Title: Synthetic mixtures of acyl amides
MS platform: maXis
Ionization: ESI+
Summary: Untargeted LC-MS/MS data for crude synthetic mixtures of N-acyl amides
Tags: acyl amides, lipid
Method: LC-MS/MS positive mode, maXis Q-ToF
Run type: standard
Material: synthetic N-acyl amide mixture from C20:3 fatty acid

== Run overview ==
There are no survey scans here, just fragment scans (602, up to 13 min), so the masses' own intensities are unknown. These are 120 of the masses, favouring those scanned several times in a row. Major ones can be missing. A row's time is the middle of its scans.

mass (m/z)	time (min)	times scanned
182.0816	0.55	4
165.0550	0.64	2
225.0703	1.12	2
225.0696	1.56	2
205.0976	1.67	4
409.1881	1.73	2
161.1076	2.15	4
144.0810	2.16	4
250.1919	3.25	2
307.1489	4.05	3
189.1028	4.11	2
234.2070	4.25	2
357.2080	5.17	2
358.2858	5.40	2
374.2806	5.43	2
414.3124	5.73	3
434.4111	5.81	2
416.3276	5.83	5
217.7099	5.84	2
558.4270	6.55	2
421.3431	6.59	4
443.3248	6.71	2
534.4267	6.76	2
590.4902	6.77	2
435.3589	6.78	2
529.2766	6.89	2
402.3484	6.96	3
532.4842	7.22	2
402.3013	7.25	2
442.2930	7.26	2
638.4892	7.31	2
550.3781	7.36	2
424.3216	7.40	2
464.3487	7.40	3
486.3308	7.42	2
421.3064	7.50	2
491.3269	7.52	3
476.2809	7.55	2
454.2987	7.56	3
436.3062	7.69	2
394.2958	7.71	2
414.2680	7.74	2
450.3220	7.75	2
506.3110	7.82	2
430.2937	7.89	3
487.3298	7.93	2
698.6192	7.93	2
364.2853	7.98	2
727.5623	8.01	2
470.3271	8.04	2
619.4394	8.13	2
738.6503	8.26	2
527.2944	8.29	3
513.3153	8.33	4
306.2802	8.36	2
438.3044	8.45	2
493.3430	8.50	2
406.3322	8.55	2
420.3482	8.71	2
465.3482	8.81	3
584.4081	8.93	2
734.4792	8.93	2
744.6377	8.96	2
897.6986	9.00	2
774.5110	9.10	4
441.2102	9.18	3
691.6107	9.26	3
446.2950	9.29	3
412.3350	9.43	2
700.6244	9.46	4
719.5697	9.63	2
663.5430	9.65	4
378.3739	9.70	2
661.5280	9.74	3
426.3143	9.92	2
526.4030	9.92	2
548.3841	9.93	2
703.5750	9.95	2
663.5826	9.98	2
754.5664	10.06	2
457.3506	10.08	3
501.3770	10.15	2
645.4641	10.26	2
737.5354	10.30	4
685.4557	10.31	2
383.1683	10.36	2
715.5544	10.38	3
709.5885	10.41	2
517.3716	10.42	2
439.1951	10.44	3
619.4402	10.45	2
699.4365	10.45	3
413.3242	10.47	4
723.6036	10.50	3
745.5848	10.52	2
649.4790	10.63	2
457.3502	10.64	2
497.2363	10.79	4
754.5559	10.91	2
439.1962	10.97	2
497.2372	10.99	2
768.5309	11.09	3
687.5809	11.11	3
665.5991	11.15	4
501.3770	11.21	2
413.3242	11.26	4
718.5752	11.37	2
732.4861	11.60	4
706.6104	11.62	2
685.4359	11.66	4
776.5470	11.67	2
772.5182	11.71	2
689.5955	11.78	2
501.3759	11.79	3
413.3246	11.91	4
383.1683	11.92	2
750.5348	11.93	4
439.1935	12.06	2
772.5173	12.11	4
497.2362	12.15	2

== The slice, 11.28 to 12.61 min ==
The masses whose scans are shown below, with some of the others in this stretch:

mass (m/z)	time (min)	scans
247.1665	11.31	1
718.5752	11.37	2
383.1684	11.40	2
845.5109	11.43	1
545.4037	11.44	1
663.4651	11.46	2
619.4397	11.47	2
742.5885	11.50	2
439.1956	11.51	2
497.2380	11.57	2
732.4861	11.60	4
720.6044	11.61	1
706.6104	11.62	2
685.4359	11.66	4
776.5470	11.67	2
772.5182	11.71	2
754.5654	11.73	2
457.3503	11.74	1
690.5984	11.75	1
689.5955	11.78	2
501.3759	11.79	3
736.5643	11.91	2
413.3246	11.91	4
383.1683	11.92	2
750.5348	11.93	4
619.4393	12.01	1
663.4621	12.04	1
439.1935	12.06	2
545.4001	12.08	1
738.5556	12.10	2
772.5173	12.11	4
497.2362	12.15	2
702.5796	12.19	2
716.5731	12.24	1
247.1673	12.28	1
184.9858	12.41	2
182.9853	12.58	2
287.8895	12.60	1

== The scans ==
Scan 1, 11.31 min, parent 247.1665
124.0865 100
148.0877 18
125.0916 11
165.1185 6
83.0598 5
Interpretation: The ion is C12H19N6+.
Peak assignments:
- 83.0598 C4H7N2+ (loss of C8H12N4)
- 124.0865 C6H10N3+ (loss of C6H9N3)
- 148.0877 C8H10N3+ (loss of C4H9N3)

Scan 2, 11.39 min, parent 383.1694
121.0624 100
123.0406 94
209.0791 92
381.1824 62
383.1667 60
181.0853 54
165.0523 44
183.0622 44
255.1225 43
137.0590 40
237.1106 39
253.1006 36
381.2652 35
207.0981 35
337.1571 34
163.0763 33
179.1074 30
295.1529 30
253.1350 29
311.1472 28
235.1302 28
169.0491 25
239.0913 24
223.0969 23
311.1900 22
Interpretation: Likely formula C17H28O8 ([M+Na]+, ion C17H28NaO8+). A better scan would help confirm this.
Peak assignments:
- 121.0624 C6H10NaO+
- 137.0590 C8H9O2+
- 163.0763 C10H11O2+
- 165.0523 C7H10NaO3+
- 169.0491 C8H9O4+
- 179.1074 C11H15O2+
- 181.0853 C10H13O3+
- 183.0622 C7H12NaO4+
- 209.0791 C9H14NaO4+ (loss of C8H14O4)
- 223.0969 C12H15O4+
- 235.1302 C12H20NaO3+ (loss of C5H8O5)
- 237.1106 C11H18NaO4+ (loss of C6H10O4)
- 239.0913 C12H15O5+
- 255.1225 C13H19O5+ (loss of C4H9NaO3)
- 295.1529 C14H24NaO5+ (loss of C3H4O3)
- 311.1472 C14H24NaO6+ (loss of C3H4O2)
- 383.1667 C17H28NaO8+ (precursor)

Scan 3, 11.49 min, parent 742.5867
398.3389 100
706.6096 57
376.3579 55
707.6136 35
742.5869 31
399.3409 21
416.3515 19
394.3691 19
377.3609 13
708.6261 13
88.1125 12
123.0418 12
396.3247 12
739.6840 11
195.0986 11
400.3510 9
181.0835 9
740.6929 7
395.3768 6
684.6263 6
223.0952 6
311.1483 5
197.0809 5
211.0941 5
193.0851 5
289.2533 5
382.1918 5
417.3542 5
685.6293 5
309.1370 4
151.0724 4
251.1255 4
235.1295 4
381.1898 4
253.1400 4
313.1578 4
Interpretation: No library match. Formula: undetermined. Mass differences fit HCl to 706.6096. Low-mass fragments fit 88.1125 C5H14N+.

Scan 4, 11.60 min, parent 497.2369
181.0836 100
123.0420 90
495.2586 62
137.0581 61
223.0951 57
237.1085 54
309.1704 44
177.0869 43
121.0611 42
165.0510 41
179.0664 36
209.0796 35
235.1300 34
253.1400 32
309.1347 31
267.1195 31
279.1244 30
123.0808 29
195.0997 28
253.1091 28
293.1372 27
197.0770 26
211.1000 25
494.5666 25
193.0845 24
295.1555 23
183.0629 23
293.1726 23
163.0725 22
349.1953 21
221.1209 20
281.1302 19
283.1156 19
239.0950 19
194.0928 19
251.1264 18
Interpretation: Likely formula C23H38O10 ([M+Na]+, ion C23H38NaO10+). A better scan would help confirm this.
Peak assignments:
- 123.0420 C5H8NaO2+
- 123.0808 C8H11O+
- 137.0581 C6H10NaO2+
- 163.0725 C8H12NaO2+
- 181.0836 C8H14NaO3+
- 183.0629 C7H12NaO4+
- 193.0845 C9H14NaO3+
- 195.0997 C9H16NaO3+
- 209.0796 C9H14NaO4+
- 223.0951 C10H16NaO4+
- 235.1300 C12H20NaO3+
- 251.1264 C12H20NaO4+
- 267.1195 C12H20NaO5+
- 283.1156 C12H20NaO6+
- 293.1372 C14H22NaO5+
- 293.1726 C15H26NaO4+
- 295.1555 C16H23O5+
- 309.1347 C16H21O6+
- 309.1704 C17H25O5+ (loss of C6H13NaO5)

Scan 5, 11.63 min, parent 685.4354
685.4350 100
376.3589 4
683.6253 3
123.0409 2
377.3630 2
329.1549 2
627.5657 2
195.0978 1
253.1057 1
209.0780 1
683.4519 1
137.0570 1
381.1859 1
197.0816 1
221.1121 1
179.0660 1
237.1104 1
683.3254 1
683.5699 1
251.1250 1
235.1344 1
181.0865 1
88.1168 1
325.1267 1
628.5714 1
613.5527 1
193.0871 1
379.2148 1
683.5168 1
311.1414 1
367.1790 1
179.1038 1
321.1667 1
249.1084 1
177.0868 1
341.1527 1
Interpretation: Ion formula probably C42H63NaO4P+. This ion alone may not settle the call.

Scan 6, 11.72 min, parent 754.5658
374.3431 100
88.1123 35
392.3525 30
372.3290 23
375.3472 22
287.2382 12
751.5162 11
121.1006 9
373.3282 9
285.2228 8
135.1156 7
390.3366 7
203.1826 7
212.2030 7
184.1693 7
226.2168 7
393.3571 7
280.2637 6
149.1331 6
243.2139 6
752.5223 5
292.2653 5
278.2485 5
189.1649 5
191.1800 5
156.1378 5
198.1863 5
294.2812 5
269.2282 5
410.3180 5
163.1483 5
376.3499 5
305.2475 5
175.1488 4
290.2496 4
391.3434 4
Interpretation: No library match. Formula: undetermined. Low-mass fragments fit 149.1331 C11H17+, 88.1123 C5H14N+.

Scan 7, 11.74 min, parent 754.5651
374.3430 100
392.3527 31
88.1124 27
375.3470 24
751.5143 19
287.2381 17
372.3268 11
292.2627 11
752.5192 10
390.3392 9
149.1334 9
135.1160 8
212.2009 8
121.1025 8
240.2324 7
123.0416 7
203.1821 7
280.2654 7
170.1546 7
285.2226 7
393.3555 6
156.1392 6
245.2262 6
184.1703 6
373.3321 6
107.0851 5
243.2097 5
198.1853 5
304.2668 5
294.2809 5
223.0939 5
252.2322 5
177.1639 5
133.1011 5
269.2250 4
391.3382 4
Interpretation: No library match. Formula: undetermined. Low-mass fragments fit 170.1546 C10H20NO+, 107.0851 C8H11+, 88.1124 C5H14N+.

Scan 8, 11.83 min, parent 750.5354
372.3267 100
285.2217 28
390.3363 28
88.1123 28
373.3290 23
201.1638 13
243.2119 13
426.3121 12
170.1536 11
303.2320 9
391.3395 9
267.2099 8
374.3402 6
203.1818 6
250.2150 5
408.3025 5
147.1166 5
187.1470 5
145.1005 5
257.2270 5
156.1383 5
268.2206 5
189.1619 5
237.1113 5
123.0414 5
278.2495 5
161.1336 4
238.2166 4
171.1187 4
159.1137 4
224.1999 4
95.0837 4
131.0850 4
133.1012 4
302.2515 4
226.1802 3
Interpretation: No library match. Formula: undetermined. Low-mass fragments fit 147.1166 C11H15+, 88.1123 C5H14N+.

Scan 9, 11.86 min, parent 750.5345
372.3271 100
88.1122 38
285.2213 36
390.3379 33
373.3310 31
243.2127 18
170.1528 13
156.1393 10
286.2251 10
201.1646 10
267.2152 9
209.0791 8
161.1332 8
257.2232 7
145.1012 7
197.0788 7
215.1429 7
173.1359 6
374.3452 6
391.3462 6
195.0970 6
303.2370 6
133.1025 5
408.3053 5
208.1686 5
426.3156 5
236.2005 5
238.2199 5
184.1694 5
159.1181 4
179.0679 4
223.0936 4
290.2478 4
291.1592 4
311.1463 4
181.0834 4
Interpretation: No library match. Formula: undetermined. Low-mass fragments fit 161.1332 C12H17+, 145.1012 C11H13+, 88.1122 C5H14N+.

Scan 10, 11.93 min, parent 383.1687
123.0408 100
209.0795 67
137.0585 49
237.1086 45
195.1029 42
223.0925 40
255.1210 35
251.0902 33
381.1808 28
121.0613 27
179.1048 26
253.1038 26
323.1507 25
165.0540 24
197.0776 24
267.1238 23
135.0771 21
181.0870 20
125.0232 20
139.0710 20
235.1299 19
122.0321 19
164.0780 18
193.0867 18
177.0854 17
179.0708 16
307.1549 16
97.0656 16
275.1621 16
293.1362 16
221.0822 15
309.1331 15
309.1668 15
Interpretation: Likely formula C17H28O8 ([M+Na]+, ion C17H28NaO8+). A better scan would help confirm this.
Peak assignments:
- 97.0656 C6H9O+
- 123.0408 C5H8NaO2+
- 125.0232 C6H5O3+
- 165.0540 C9H9O3+
- 179.0708 C10H11O3+
- 179.1048 C9H16NaO2+
- 181.0870 C10H13O3+
- 193.0867 C11H13O3+
- 209.0795 C9H14NaO4+ (loss of C8H14O4)
- 235.1299 C12H20NaO3+ (loss of C5H8O5)
- 251.0902 C11H16NaO5+ (loss of C6H12O3)
- 255.1210 C11H20NaO5+ (loss of C6H8O3)
- 267.1238 C14H19O5+
- 275.1621 C15H24NaO3+ (loss of C2H4O5)
- 293.1362 C14H22NaO5+ (loss of C3H6O3)
- 307.1549 C17H23O5+
- 309.1331 C16H21O6+
- 309.1668 C15H26NaO5+ (loss of C2H2O3)

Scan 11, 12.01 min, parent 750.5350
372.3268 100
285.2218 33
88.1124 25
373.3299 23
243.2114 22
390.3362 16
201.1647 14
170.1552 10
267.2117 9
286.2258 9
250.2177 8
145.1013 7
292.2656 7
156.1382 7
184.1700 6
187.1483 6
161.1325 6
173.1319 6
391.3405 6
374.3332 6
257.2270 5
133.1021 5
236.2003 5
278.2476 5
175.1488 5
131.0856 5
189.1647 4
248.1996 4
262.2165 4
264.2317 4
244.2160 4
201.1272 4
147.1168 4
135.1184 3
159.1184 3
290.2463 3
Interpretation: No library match. Formula: undetermined. Low-mass fragments fit 161.1325 C12H17+, 156.1382 C9H18NO+, 145.1013 C11H13+, 88.1124 C5H14N+.

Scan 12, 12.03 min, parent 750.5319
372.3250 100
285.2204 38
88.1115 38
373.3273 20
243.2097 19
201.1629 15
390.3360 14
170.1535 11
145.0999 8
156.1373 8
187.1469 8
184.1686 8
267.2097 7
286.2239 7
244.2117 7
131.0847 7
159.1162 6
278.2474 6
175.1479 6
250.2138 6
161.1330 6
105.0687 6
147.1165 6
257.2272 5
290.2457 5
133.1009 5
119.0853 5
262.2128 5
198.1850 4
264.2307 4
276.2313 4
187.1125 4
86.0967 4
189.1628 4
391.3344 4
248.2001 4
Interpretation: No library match. Formula: undetermined. Low-mass fragments fit 161.1330 C12H17+, 147.1165 C11H15+.

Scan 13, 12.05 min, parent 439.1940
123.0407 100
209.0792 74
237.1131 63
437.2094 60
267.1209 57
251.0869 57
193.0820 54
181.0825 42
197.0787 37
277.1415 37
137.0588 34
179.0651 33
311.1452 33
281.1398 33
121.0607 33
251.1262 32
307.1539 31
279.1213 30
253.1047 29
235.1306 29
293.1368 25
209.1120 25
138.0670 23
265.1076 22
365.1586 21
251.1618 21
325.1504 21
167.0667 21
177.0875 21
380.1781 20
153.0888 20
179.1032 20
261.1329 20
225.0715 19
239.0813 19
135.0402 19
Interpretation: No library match. Formula: undetermined. Mass differences fit C6H10O4 to 293.1368, C6H10O5 to 277.1415.

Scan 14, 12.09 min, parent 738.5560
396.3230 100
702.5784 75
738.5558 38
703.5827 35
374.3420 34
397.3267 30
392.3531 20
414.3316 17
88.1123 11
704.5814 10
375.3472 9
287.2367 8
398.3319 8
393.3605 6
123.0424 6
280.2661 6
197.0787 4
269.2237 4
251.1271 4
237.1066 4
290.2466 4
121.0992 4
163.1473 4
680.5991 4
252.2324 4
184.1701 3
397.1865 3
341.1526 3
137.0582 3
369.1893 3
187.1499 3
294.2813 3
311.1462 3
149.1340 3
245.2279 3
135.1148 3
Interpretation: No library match. Formula: undetermined. Mass differences fit HCl to 702.5784. Low-mass fragments fit 88.1123 C5H14N+.

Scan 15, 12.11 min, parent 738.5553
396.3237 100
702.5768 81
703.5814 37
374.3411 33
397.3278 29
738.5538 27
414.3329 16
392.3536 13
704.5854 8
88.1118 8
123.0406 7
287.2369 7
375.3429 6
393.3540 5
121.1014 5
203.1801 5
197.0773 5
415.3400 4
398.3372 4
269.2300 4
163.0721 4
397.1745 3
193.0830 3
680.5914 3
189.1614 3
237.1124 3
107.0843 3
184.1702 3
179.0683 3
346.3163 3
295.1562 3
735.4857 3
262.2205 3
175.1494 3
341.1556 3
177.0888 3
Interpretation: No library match. Formula: undetermined. Mass differences fit HCl to 702.5768. Low-mass fragments fit 121.1014 C9H13+, 88.1118 C5H14N+.

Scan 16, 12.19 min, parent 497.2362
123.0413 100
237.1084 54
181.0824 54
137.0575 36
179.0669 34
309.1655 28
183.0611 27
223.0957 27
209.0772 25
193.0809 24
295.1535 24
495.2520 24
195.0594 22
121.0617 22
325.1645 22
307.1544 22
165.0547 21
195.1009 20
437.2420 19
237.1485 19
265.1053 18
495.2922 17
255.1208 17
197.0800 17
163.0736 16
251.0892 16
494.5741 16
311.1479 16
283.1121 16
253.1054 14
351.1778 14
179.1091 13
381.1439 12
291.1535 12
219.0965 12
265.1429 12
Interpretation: The ion is C23H38NaO10+. A better scan would help confirm this.

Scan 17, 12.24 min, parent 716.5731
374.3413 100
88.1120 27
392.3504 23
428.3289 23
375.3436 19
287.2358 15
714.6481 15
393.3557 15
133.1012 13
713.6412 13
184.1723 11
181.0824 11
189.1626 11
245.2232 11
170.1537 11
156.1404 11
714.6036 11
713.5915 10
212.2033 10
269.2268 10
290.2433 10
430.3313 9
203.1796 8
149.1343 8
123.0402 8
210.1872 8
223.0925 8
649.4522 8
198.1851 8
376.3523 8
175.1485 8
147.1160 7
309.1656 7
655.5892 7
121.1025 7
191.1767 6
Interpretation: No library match. Formula: undetermined. Low-mass fragments fit 133.1012 C10H13+, 88.1120 C5H14N+.

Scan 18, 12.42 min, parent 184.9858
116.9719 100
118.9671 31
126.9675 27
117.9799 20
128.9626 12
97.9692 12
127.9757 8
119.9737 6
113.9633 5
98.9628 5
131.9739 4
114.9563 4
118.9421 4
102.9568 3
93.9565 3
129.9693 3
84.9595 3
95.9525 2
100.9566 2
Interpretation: Likely inorganic or metal-containing ion.

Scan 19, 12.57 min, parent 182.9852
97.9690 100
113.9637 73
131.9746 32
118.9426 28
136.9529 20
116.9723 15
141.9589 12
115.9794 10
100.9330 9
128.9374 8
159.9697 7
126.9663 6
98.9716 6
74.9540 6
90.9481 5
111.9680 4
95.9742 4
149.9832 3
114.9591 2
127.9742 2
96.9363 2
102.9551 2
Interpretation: Likely inorganic or metal-containing ion.

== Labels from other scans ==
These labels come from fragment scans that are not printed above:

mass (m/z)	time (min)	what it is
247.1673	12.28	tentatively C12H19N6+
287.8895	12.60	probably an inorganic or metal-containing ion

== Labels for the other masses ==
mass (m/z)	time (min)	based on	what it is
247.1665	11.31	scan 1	C12H19N6+
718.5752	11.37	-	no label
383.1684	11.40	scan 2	probably C17H28O8 [M+Na]+
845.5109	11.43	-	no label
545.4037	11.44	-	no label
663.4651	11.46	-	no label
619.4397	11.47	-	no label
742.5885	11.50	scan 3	no label
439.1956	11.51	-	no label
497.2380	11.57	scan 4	probably C23H38O10 [M+Na]+
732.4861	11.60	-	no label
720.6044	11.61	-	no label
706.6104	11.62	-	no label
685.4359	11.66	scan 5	tentatively C42H63NaO4P+
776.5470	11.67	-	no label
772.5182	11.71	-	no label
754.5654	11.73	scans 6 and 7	no label
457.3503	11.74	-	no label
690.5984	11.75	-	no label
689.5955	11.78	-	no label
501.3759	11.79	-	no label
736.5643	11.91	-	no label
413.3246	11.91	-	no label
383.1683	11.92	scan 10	probably C17H28O8 [M+Na]+
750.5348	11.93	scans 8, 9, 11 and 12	no label
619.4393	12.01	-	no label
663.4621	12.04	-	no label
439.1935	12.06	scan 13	no label
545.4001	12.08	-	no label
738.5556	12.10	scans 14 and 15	no label
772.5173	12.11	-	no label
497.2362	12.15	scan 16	probably C23H38NaO10+
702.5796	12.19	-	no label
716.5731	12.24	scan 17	no label
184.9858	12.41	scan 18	probably an inorganic or metal-containing ion
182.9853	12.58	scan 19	probably an inorganic or metal-containing ion